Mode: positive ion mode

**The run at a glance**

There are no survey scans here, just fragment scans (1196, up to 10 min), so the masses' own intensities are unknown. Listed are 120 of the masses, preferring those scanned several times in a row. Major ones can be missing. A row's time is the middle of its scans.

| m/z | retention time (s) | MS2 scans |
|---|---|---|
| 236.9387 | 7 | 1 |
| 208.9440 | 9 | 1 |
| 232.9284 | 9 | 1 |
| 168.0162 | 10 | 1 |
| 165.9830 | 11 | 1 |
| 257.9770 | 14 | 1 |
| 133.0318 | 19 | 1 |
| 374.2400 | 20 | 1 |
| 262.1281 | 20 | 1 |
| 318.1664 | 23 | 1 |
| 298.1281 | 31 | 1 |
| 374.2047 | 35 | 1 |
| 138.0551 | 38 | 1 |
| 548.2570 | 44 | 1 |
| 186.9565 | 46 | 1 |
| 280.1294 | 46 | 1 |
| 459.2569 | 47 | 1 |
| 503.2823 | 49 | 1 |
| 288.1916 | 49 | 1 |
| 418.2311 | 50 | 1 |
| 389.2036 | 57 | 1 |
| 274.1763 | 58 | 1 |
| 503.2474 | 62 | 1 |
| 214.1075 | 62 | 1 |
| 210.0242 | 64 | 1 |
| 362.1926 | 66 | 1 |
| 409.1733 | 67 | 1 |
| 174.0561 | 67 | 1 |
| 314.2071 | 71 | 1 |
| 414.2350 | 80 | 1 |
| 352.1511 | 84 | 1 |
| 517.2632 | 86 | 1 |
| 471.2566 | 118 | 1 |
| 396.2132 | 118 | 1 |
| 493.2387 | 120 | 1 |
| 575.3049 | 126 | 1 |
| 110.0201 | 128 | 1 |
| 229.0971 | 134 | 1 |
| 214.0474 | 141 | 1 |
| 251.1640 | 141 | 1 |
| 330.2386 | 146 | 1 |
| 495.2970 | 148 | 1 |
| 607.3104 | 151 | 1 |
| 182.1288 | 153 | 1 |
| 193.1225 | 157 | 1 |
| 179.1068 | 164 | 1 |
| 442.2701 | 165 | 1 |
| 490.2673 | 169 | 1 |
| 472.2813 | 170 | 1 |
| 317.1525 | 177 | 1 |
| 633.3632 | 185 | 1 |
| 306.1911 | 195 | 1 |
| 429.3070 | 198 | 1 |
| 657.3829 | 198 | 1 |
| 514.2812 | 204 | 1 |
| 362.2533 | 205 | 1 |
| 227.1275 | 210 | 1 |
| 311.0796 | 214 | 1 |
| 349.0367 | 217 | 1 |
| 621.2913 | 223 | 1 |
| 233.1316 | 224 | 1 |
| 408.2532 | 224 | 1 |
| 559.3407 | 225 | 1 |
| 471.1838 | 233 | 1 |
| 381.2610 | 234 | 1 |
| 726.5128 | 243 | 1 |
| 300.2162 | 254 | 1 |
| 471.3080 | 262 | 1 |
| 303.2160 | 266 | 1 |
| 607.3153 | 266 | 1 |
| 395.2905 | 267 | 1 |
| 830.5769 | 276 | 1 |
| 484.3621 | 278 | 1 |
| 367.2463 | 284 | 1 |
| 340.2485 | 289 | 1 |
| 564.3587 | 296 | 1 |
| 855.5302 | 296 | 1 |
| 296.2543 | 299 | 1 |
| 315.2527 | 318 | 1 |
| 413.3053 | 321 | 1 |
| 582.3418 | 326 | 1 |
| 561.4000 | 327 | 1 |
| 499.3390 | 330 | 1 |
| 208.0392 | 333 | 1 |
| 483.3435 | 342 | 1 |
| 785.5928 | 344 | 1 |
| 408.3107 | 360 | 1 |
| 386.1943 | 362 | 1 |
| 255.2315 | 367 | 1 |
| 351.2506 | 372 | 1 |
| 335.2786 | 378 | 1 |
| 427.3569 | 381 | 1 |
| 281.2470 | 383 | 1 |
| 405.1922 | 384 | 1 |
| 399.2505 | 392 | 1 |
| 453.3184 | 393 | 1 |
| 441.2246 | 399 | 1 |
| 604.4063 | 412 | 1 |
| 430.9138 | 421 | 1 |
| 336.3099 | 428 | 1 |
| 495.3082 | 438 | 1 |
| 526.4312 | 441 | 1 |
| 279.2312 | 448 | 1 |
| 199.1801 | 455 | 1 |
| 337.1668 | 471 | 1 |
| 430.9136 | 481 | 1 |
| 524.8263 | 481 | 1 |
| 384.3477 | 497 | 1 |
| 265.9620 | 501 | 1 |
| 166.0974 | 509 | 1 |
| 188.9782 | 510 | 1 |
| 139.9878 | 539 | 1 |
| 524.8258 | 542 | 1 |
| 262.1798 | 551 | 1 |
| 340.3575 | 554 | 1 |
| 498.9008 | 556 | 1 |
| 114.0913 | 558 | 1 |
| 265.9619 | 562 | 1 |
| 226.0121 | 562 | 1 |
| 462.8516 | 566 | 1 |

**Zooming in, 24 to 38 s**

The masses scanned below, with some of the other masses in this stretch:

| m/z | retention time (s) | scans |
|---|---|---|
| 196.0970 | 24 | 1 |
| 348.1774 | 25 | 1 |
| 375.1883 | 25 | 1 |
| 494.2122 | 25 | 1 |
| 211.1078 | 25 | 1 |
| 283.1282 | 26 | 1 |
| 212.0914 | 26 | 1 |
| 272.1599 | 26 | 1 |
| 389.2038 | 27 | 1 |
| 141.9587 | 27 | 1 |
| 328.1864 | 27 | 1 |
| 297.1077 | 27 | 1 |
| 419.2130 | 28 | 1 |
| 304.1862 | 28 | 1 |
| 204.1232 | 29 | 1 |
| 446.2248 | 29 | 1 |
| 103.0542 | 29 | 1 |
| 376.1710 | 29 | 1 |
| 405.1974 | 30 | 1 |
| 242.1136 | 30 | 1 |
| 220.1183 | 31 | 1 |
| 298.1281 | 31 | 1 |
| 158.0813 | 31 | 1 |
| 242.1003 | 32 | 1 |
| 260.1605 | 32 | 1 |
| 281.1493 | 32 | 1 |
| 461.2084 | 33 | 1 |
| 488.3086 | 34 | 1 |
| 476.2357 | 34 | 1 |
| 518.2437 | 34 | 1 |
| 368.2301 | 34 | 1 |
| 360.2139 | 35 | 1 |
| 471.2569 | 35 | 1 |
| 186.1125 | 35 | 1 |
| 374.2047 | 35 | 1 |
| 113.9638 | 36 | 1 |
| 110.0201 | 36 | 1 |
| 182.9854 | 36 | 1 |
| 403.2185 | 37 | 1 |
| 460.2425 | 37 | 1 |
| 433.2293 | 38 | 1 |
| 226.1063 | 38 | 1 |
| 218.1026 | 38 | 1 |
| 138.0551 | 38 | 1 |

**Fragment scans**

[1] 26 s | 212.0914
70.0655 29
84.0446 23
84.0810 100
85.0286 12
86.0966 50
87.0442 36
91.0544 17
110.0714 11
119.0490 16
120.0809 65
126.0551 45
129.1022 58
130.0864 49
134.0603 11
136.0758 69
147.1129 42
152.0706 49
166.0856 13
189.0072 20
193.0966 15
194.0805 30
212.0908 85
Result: The ion is C10H14NO4+.
Annotated peaks:
  212.0908 = C10H14NO4+ precursor
  194.0805 = C10H12NO3+ (loss of H2O)
  166.0856 = C9H12NO2+ (loss of CH2O2)
  152.0706 = C8H10NO2+ (loss of C2H4O2)
  136.0758 = C8H10NO+ (loss of C2H4O3)
  134.0603 = C8H8NO+ (loss of C2H6O3)
  130.0864 = C6H12NO2+ (loss of C4H2O2)
  126.0551 = C6H8NO2+ (loss of C4H6O2)
  120.0809 = C8H10N+ (loss of C2H4O4)
  119.0490 = C8H7O+ (loss of C2H7NO3)
  91.0544 = C7H7+ (loss of C3H7NO4)
  87.0442 = C4H7O2+ (loss of C6H7NO2)
  85.0286 = C4H5O2+ (loss of C6H9NO2)
  84.0810 = C5H10N+ (loss of C5H4O4)
  84.0446 = C4H6NO+ (loss of C6H8O3)
  70.0655 = C4H8N+ (loss of C6H6O4)

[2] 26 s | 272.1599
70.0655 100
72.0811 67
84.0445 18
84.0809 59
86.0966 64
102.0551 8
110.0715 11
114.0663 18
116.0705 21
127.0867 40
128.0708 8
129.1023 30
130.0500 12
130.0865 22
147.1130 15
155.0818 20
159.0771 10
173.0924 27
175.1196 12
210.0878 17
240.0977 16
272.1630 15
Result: Ion C12H22N3O4+, likely [M+H]+ of C12H21N3O4; structure open.
Annotated peaks:
  272.1630 = C12H22N3O4+ precursor
  210.0878 = C9H12N3O3+
  173.0924 = C7H13N2O3+ (loss of C5H9NO)
  159.0771 = C6H11N2O3+ (loss of C6H11NO)
  155.0818 = C7H11N2O2+ (loss of C5H11NO2)
  147.1130 = C6H15N2O2+ (loss of C6H7NO2)
  130.0865 = C6H12NO2+ (loss of C6H10N2O2)
  130.0500 = C5H8NO3+ (loss of C7H14N2O)
  129.1023 = C6H13N2O+ (loss of C6H9NO3)
  128.0708 = C6H10NO2+ (loss of C6H12N2O2)
  127.0867 = C6H11N2O+ (loss of C6H11NO3)
  116.0705 = C5H10NO2+ (loss of C7H12N2O2)
  114.0663 = C4H8N3O+ (loss of C8H14O3)
  110.0715 = C5H8N3+ (loss of C7H14O4)
  102.0551 = C4H8NO2+ (loss of C8H14N2O2)
  86.0966 = C5H12N+ (loss of C7H10N2O4)
  84.0809 = C5H10N+ (loss of C7H12N2O4)
  84.0445 = C4H6NO+ (loss of C8H16N2O3)
  72.0811 = C4H10N+
  70.0655 = C4H8N+

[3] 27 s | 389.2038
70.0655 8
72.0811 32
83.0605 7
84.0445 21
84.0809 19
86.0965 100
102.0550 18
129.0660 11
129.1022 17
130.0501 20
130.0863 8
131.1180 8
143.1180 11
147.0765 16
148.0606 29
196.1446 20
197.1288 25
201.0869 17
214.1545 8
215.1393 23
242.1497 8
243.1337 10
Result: Ion C16H29N4O7+, likely [M+H]+ of C16H28N4O7; structure open. Likely class: Polypeptides.
Annotated peaks:
  243.1337 = C11H19N2O4+ (loss of C5H10N2O3)
  242.1497 = C11H20N3O3+ (loss of C5H9NO4)
  215.1393 = C10H19N2O3+ (loss of C6H10N2O4)
  214.1545 = C10H20N3O2+ (loss of C6H9NO5)
  201.0869 = C8H13N2O4+ (loss of C8H16N2O3)
  197.1288 = C10H17N2O2+ (loss of C6H12N2O5)
  196.1446 = C10H18N3O+ (loss of C6H11NO6)
  148.0606 = C5H10NO4+
  147.0765 = C5H11N2O3+
  143.1180 = C7H15N2O+
  131.1180 = C6H15N2O+
  130.0863 = C6H12NO2+
  130.0501 = C5H8NO3+
  129.1022 = C6H13N2O+
  129.0660 = C5H9N2O2+
  102.0550 = C4H8NO2+
  86.0965 = C5H12N+
  84.0809 = C5H10N+
  84.0445 = C4H6NO+
  83.0605 = C4H7N2+
  72.0811 = C4H10N+
  70.0655 = C4H8N+

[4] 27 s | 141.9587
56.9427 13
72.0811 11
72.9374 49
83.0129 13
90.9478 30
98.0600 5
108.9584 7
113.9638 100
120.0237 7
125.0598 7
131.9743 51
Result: Likely inorganic or metal-containing ion.

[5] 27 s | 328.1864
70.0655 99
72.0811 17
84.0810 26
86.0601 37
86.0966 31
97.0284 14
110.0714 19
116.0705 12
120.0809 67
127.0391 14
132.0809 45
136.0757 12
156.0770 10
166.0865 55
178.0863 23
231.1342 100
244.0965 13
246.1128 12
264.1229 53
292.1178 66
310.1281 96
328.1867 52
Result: Ion C15H26N3O5+, likely [M+H]+ of C15H25N3O5; structure open.
Annotated peaks:
  328.1867 = C15H26N3O5+ precursor
  264.1229 = C14H18NO4+
  246.1128 = C14H16NO3+
  231.1342 = C10H19N2O4+ (loss of C5H7NO)
  178.0863 = C10H12NO2+ (loss of C5H14N2O3)
  166.0865 = C9H12NO2+ (loss of C6H14N2O3)
  156.0770 = C6H10N3O2+ (loss of C9H16O3)
  136.0757 = C8H10NO+ (loss of C7H16N2O4)
  132.0809 = C9H10N+ (loss of C6H16N2O5)
  127.0391 = C6H7O3+
  120.0809 = C8H10N+
  116.0705 = C5H10NO2+
  110.0714 = C5H8N3+
  97.0284 = C5H5O2+
  86.0966 = C5H12N+
  86.0601 = C4H8NO+
  84.0810 = C5H10N+
  72.0811 = C4H10N+
  70.0655 = C4H8N+
Candidates for C15H25N3O5 [M+H]+, with the chance of each:
  CC(C)C(NC(=O)C1CC(O)CN1C(=O)C1CCCN1)C(=O)O (in silico), p=15%
  something else, p=85%

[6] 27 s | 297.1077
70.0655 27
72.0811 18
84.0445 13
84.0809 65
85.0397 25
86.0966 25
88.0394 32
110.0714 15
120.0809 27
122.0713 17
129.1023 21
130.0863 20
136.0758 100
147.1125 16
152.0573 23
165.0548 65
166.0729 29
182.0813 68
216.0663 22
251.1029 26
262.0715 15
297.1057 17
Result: [M+H]+ of C13H16N2O6; probably Aspartyltyrosine, NC(CC(=O)O)C(=O)NC(Cc1ccc(O)cc1)C(=O)O or a near isomer. Likely class: Carboxylic acids and derivatives.
Annotated peaks:
  297.1057 = C13H17N2O6+ precursor
  262.0715 = C13H12NO5+ (loss of H2O + NH3)
  251.1029 = C12H15N2O4+ (loss of CH2O2)
  216.0663 = C12H10NO3+
  182.0813 = C9H12NO3+ (loss of C4H5NO3)
  166.0729 = C8H10N2O2+•
  165.0548 = C9H9O3+ (loss of C4H8N2O3)
  152.0573 = C7H8N2O2+•
  136.0758 = C8H10NO+ (loss of C5H7NO5)
  130.0863 = C6H12NO2+ (loss of C7H5NO4)
  129.1023 = C6H13N2O+ (loss of C7H4O5)
  120.0809 = C8H10N+ (loss of C5H7NO6)
  88.0394 = C3H6NO2+
  86.0966 = C5H12N+
  85.0397 = C3H5N2O+
  84.0809 = C5H10N+
  84.0445 = C4H6NO+
  72.0811 = C4H10N+
  70.0655 = C4H8N+

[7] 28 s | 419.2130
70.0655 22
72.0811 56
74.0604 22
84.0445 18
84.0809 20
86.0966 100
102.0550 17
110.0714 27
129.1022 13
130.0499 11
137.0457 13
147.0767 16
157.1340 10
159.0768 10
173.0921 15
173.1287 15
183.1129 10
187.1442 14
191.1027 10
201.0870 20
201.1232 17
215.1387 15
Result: Ion C17H31N4O8+, likely [M+H]+ of C17H30N4O8; structure open.
Annotated peaks:
  215.1387 = C10H19N2O3+
  201.1232 = C9H17N2O3+
  201.0870 = C8H13N2O4+
  191.1027 = C7H15N2O4+
  187.1442 = C9H19N2O2+
  183.1129 = C9H15N2O2+
  173.1287 = C8H17N2O2+
  173.0921 = C7H13N2O3+
  159.0768 = C6H11N2O3+
  157.1340 = C8H17N2O+
  147.0767 = C5H11N2O3+
  137.0457 = C5H5N4O+
  130.0499 = C5H8NO3+
  129.1022 = C6H13N2O+
  110.0714 = C5H8N3+
  102.0550 = C4H8NO2+
  86.0966 = C5H12N+
  84.0809 = C5H10N+
  84.0445 = C4H6NO+
  74.0604 = C3H8NO+
  72.0811 = C4H10N+
  70.0655 = C4H8N+

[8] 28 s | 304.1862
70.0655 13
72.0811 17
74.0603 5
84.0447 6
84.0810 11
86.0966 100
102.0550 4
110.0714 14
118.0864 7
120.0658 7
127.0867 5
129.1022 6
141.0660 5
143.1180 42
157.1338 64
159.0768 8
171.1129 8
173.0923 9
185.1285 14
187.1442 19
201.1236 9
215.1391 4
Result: Ion C13H26N3O5+, likely [M+H]+ of C13H25N3O5; structure open. Likely class: Polypeptides.
Annotated peaks:
  215.1391 = C10H19N2O3+ (loss of C3H7NO2)
  201.1236 = C9H17N2O3+ (loss of C4H9NO2)
  187.1442 = C9H19N2O2+ (loss of C4H7NO3)
  185.1285 = C9H17N2O2+ (loss of C4H9NO3)
  173.0923 = C7H13N2O3+ (loss of C6H13NO2)
  171.1129 = C8H15N2O2+ (loss of C5H11NO3)
  159.0768 = C6H11N2O3+ (loss of C7H15NO2)
  157.1338 = C8H17N2O+ (loss of C5H9NO4)
  143.1180 = C7H15N2O+ (loss of C6H11NO4)
  141.0660 = C6H9N2O2+ (loss of C7H17NO3)
  129.1022 = C6H13N2O+ (loss of C7H13NO4)
  127.0867 = C6H11N2O+ (loss of C7H15NO4)
  120.0658 = C4H10NO3+ (loss of C9H16N2O2)
  118.0864 = C5H12NO2+ (loss of C8H14N2O3)
  110.0714 = C5H8N3+ (loss of C8H18O5)
  102.0550 = C4H8NO2+
  86.0966 = C5H12N+
  84.0810 = C5H10N+
  84.0447 = C4H6NO+
  74.0603 = C3H8NO+
  72.0811 = C4H10N+
  70.0655 = C4H8N+
Candidates for C13H25N3O5 [M+H]+, with the chance of each:
  Ile-Ala-Thr, CCC(C)C(N)C(=O)NC(C)C(=O)NC(C(=O)O)C(C)O, p=24%
  Leu-Ala-Thr, CC(C)CC(N)C(=O)NC(C)C(=O)NC(C(=O)O)C(C)O, p=6%
  something else, p=70%

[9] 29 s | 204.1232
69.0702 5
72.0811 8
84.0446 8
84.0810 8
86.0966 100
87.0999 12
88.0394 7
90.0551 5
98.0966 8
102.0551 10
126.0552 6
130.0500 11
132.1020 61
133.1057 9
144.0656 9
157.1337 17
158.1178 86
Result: The ion is C9H18NO4+. Likely class: Carboxylic acids and derivatives.
Annotated peaks:
  158.1178 = C8H16NO2+ (loss of CH2O2)
  144.0656 = C6H10NO3+ (loss of C3H8O)
  132.1020 = C6H14NO2+ (loss of C3H4O2)
  130.0500 = C5H8NO3+ (loss of C4H10O)
  126.0552 = C6H8NO2+
  102.0551 = C4H8NO2+ (loss of C5H10O2)
  98.0966 = C6H12N+ (loss of C3H6O4)
  90.0551 = C3H8NO2+ (loss of C6H10O2)
  88.0394 = C3H6NO2+ (loss of C6H12O2)
  86.0966 = C5H12N+ (loss of C4H6O4)
  84.0810 = C5H10N+ (loss of C4H8O4)
  84.0446 = C4H6NO+ (loss of C5H12O3)
  72.0811 = C4H10N+ (loss of C5H8O4)
  69.0702 = C5H9+ (loss of C4H9NO4)

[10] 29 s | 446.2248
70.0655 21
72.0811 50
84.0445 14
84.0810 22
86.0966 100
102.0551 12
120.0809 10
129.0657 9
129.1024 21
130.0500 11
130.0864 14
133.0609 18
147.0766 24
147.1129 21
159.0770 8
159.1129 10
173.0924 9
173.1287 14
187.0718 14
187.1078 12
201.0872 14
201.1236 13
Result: Ion C18H32N5O8+, likely [M+H]+ of C18H31N5O8; structure open.
Annotated peaks:
  201.1236 = C9H17N2O3+
  201.0872 = C8H13N2O4+
  187.1078 = C8H15N2O3+
  187.0718 = C7H11N2O4+
  173.1287 = C8H17N2O2+
  173.0924 = C7H13N2O3+
  159.1129 = C7H15N2O2+
  159.0770 = C6H11N2O3+
  147.1129 = C6H15N2O2+
  147.0766 = C5H11N2O3+
  133.0609 = C4H9N2O3+
  130.0864 = C6H12NO2+
  130.0500 = C5H8NO3+
  129.1024 = C6H13N2O+
  129.0657 = C5H9N2O2+
  120.0809 = C8H10N+
  102.0551 = C4H8NO2+
  86.0966 = C5H12N+
  84.0810 = C5H10N+
  84.0445 = C4H6NO+
  72.0811 = C4H10N+
  70.0655 = C4H8N+

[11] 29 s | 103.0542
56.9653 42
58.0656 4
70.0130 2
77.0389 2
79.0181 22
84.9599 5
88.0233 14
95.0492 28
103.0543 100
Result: Best ion formula, uncertain: C8H7+. May be an in-source fragment. Some main peaks are unassigned, so the spectrum may be mixed.

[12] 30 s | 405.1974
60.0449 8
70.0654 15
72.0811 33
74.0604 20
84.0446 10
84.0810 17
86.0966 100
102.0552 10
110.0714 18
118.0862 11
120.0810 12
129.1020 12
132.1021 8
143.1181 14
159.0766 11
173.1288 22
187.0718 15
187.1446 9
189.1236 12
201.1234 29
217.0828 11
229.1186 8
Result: Ion C16H29N4O8+, likely [M+H]+ of C16H28N4O8; structure open.
Annotated peaks:
  229.1186 = C10H17N2O4+ (loss of C6H12N2O4)
  217.0828 = C8H13N2O5+ (loss of C8H16N2O3)
  201.1234 = C9H17N2O3+
  189.1236 = C8H17N2O3+
  187.1446 = C9H19N2O2+
  187.0718 = C7H11N2O4+
  173.1288 = C8H17N2O2+
  159.0766 = C6H11N2O3+
  143.1181 = C7H15N2O+
  132.1021 = C6H14NO2+
  129.1020 = C6H13N2O+
  120.0810 = C8H10N+
  118.0862 = C5H12NO2+
  110.0714 = C5H8N3+
  102.0552 = C4H8NO2+
  86.0966 = C5H12N+
  84.0810 = C5H10N+
  84.0446 = C4H6NO+
  74.0604 = C3H8NO+
  72.0811 = C4H10N+
  70.0654 = C4H8N+
  60.0449 = C2H6NO+

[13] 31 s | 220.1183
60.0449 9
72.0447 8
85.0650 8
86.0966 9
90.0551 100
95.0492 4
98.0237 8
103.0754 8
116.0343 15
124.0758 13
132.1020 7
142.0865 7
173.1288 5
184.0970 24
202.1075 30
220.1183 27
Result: [M+H]+, C9H17NO5, CC(C)(CO)C(O)C(=O)NCCC(=O)O, pantothenic acid [level 2]. Class: Organooxygen compounds.
Annotated peaks:
  220.1183 = C9H18NO5+ precursor
  202.1075 = C9H16NO4+ (loss of H2O)
  184.0970 = C9H14NO3+ (loss of 2 H2O)
  142.0865 = C7H12NO2+ (loss of C2H6O3)
  124.0758 = C7H10NO+
  116.0343 = C4H6NO3+ (loss of C5H12O2)
  103.0754 = C5H11O2+ (loss of C4H7NO3)
  98.0237 = C4H4NO2+
  95.0492 = C6H7O+
  90.0551 = C3H8NO2+ (loss of C6H10O3)
  86.0966 = C5H12N+ (loss of C4H6O5)
  85.0650 = C5H9O+ (loss of C4H9NO4)
  72.0447 = C3H6NO+ (loss of C6H12O4)

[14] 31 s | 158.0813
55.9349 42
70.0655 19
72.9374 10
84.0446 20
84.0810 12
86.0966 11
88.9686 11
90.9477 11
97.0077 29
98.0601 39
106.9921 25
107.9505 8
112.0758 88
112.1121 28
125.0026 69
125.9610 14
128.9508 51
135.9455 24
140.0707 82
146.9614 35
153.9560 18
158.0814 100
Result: Ion C7H12NO3+, likely [M+H]+ of C7H11NO3; structure open.

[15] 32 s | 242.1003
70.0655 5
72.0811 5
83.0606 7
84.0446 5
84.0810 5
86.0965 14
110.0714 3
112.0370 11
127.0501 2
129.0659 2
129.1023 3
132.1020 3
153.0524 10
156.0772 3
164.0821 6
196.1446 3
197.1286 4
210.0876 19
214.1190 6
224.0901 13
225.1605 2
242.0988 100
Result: Elutes with scan 13, and together they fit one molecule, C9H17NO5, as [M+H]+ there and [M+Na]+ here. The ion is then C9H17NNaO5+.
Annotated peaks:
  242.0988 = C9H17NNaO5+ precursor
  224.0901 = C9H15NNaO4+ (loss of H2O)
  153.0524 = C6H10NaO3+ (loss of C3H7NO2)
  132.1020 = C6H14NO2+ (loss of C3H3NaO3)
  112.0370 = C3H7NNaO2+ (loss of C6H10O3)
  86.0965 = C5H12N+ (loss of C4H5NaO5)
  84.0810 = C5H10N+ (loss of C4H7NaO5)
  84.0446 = C4H6NO+ (loss of C5H11NaO4)
  72.0811 = C4H10N+ (loss of C5H7NaO5)
  70.0655 = C4H8N+ (loss of C5H9NaO5)
Candidates for C9H17NO5 [M+Na]+, with the chance of each:
  pantothenic acid, CC(C)(CO)C(O)C(=O)NCCC(=O)O, p=27%
  something else, p=73%

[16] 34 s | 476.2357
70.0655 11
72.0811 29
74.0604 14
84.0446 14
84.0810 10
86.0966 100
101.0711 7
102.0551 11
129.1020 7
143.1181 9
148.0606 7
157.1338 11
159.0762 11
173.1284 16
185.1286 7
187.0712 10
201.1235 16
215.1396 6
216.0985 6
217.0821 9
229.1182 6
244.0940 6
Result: Best ion formula, uncertain: C19H34N5O9+. This scan alone may not settle the call.
Annotated peaks:
  229.1182 = C10H17N2O4+
  217.0821 = C8H13N2O5+
  216.0985 = C8H14N3O4+
  215.1396 = C10H19N2O3+
  201.1235 = C9H17N2O3+
  187.0712 = C7H11N2O4+
  185.1286 = C9H17N2O2+
  173.1284 = C8H17N2O2+
  159.0762 = C6H11N2O3+
  157.1338 = C8H17N2O+
  148.0606 = C5H10NO4+
  143.1181 = C7H15N2O+
  129.1020 = C6H13N2O+
  102.0551 = C4H8NO2+
  101.0711 = C4H9N2O+
  86.0966 = C5H12N+
  84.0810 = C5H10N+
  84.0446 = C4H6NO+
  74.0604 = C3H8NO+
  72.0811 = C4H10N+
  70.0655 = C4H8N+

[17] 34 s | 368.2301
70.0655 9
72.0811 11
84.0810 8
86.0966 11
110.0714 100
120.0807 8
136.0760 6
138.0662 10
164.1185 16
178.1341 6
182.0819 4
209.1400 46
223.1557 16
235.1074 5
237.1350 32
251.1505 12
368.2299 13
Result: Ion C17H30N5O4+, likely [M+H]+ of C17H29N5O4; structure open.
Annotated peaks:
  368.2299 = C17H30N5O4+ precursor
  251.1505 = C12H19N4O2+ (loss of C5H11NO2)
  237.1350 = C11H17N4O2+ (loss of C6H13NO2)
  235.1074 = C12H15N2O3+ (loss of C5H15N3O)
  223.1557 = C11H19N4O+ (loss of C6H11NO3)
  209.1400 = C10H17N4O+ (loss of C7H13NO3)
  182.0819 = C9H12NO3+ (loss of C8H18N4O)
  178.1341 = C10H16N3+ (loss of C7H14N2O4)
  164.1185 = C9H14N3+
  138.0662 = C6H8N3O+
  136.0760 = C8H10NO+
  120.0807 = C8H10N+
  110.0714 = C5H8N3+
  86.0966 = C5H12N+
  84.0810 = C5H10N+
  72.0811 = C4H10N+
  70.0655 = C4H8N+
Candidates for C17H29N5O4 [M+H]+, with the chance of each:
  CCC(C)C(NC(=O)C(NC(=O)C(N)Cc1cnc[nH]1)C(C)C)C(=O)O, p=17%
  CC(C)CC(NC(=O)C(NC(=O)C(N)Cc1cnc[nH]1)C(C)C)C(=O)O, p=6%
  something else, p=77%

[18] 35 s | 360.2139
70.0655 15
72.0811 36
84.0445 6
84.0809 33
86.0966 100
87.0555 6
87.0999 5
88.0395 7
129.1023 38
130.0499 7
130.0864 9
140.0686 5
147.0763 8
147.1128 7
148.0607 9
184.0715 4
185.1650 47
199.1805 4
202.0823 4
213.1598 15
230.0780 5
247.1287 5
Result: Ion C16H30N3O6+, likely [M+H]+ of C16H29N3O6; structure open. Likely class: Polypeptides.
Annotated peaks:
  247.1287 = C10H19N2O5+ (loss of C6H11NO)
  230.0780 = C8H12N3O5+ (loss of C8H18O)
  213.1598 = C11H21N2O2+ (loss of C5H9NO4)
  202.0823 = C7H12N3O4+ (loss of C9H18O2)
  199.1805 = C11H23N2O+ (loss of C5H7NO5)
  185.1650 = C10H21N2O+ (loss of C6H9NO5)
  184.0715 = C7H10N3O3+ (loss of C9H20O3)
  148.0607 = C5H10NO4+
  147.1128 = C6H15N2O2+
  147.0763 = C5H11N2O3+
  130.0864 = C6H12NO2+
  130.0499 = C5H8NO3+
  129.1023 = C6H13N2O+
  88.0395 = C3H6NO2+
  87.0555 = C3H7N2O+
  86.0966 = C5H12N+
  84.0809 = C5H10N+
  84.0445 = C4H6NO+
  72.0811 = C4H10N+
  70.0655 = C4H8N+
Candidates for C16H29N3O6 [M+H]+, with the chance of each:
  Val-Ile-Glu, CCC(C)C(NC(=O)C(N)C(C)C)C(=O)NC(CCC(=O)O)C(=O)O, p=6%
  Leu-Val-Glu, CC(C)CC(N)C(=O)NC(C(=O)NC(CCC(=O)O)C(=O)O)C(C)C, p=4%
  Ile-Val-Glu, CCC(C)C(N)C(=O)NC(C(=O)NC(CCC(=O)O)C(=O)O)C(C)C, p=4%
  something else, p=86%

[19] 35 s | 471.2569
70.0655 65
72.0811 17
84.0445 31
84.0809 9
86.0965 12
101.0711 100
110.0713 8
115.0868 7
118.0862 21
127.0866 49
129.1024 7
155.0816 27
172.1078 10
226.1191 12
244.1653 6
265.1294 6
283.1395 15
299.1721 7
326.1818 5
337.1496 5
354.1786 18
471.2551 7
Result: Ion C20H35N6O7+, likely [M+H]+ of C20H34N6O7; structure open. Likely class: Polypeptides.
Annotated peaks:
  471.2551 = C20H35N6O7+ precursor
  354.1786 = C15H24N5O5+ (loss of C5H11NO2)
  337.1496 = C15H21N4O5+ (loss of C5H14N2O2)
  326.1818 = C14H24N5O4+ (loss of C6H11NO3)
  299.1721 = C13H23N4O4+ (loss of C7H12N2O3)
  283.1395 = C12H19N4O4+ (loss of C8H16N2O3)
  244.1653 = C11H22N3O3+
  226.1191 = C10H16N3O3+
  172.1078 = C7H14N3O2+
  155.0816 = C7H11N2O2+
  129.1024 = C6H13N2O+
  127.0866 = C6H11N2O+
  118.0862 = C5H12NO2+
  115.0868 = C5H11N2O+
  110.0713 = C5H8N3+
  101.0711 = C4H9N2O+
  86.0965 = C5H12N+
  84.0809 = C5H10N+
  84.0445 = C4H6NO+
  72.0811 = C4H10N+
  70.0655 = C4H8N+
Candidates for C20H34N6O7 [M+H]+, with the chance of each:
  CC(NC(=O)C(CCC(N)=O)NC(=O)C1CCCN1C(=O)CN)C(=O)NC(C(=O)O)C(C)C (in silico), p=12%
  something else, p=88%

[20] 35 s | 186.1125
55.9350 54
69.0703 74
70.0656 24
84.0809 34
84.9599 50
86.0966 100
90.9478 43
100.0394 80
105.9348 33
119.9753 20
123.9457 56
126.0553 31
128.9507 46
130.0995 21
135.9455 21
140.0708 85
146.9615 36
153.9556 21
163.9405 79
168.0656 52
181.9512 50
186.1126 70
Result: Best ion formula, uncertain: C9H16NO3+.

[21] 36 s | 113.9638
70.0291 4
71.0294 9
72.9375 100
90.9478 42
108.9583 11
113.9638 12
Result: Likely iron adduct ion: FeC2H4NO+.

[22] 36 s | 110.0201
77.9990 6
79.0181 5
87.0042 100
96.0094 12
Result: Likely inorganic or metal-containing ion.

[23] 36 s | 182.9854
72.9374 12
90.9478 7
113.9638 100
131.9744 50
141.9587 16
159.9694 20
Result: Likely inorganic or metal-containing ion.

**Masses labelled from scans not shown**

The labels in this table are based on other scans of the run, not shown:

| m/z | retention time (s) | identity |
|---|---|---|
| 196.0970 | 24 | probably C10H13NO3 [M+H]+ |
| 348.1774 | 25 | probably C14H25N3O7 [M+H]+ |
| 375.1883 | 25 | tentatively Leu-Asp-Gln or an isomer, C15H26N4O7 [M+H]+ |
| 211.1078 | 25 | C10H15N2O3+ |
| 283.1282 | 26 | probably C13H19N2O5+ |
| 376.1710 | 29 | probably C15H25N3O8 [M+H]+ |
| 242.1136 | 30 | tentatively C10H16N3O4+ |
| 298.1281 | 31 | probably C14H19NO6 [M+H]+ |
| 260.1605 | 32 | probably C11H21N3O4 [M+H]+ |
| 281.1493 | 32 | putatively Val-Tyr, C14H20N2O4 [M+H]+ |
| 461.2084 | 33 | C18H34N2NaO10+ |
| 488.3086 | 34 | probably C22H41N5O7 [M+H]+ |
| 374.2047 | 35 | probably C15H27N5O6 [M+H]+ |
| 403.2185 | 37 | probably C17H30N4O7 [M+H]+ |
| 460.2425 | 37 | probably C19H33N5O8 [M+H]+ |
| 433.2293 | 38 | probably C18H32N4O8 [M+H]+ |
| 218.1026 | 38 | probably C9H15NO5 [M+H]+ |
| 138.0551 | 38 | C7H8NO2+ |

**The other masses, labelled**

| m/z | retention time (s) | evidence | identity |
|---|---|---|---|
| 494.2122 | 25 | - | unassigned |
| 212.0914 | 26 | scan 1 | C10H14NO4+ |
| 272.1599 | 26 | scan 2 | probably C12H21N3O4 [M+H]+ |
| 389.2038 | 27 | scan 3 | probably C16H28N4O7 [M+H]+ |
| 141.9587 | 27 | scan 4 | probably an inorganic or metal-containing ion |
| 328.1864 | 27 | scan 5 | probably C15H25N3O5 [M+H]+ |
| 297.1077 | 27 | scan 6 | likely Aspartyltyrosine or an isomer, C13H16N2O6 [M+H]+ |
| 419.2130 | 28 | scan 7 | probably C17H30N4O8 [M+H]+ |
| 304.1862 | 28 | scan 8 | probably C13H25N3O5 [M+H]+ |
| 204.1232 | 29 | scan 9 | C9H18NO4+ |
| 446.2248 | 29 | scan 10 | probably C18H31N5O8 [M+H]+ |
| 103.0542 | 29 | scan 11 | tentatively C8H7+ (the spectrum may be mixed) |
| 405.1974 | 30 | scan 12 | probably C16H28N4O8 [M+H]+ |
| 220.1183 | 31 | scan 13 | putatively pantothenic acid, C9H17NO5 [M+H]+ |
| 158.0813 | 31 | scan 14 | probably C7H11NO3 [M+H]+ |
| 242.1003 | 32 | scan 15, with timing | probably [M+Na]+ of the molecule that gives 220.1183 (putatively pantothenic acid) |
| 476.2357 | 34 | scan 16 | tentatively C19H34N5O9+ |
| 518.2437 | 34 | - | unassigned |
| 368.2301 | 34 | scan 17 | probably C17H29N5O4 [M+H]+ |
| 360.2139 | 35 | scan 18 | probably C16H29N3O6 [M+H]+ |
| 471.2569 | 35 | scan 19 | probably C20H34N6O7 [M+H]+ |
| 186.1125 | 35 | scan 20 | tentatively C9H16NO3+ |
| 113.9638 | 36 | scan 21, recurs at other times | probably an iron adduct ion (perhaps background, or a peak's tail) |
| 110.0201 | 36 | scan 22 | probably an inorganic or metal-containing ion |
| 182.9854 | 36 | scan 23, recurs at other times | probably an inorganic or metal-containing ion (perhaps background, or a peak's tail) |
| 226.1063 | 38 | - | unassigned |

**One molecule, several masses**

- At 31 s, 2 masses probably come from one molecule, putatively pantothenic acid (C9H17NO5): 220.1183 [M+H]+ and 242.1003 [M+Na]+.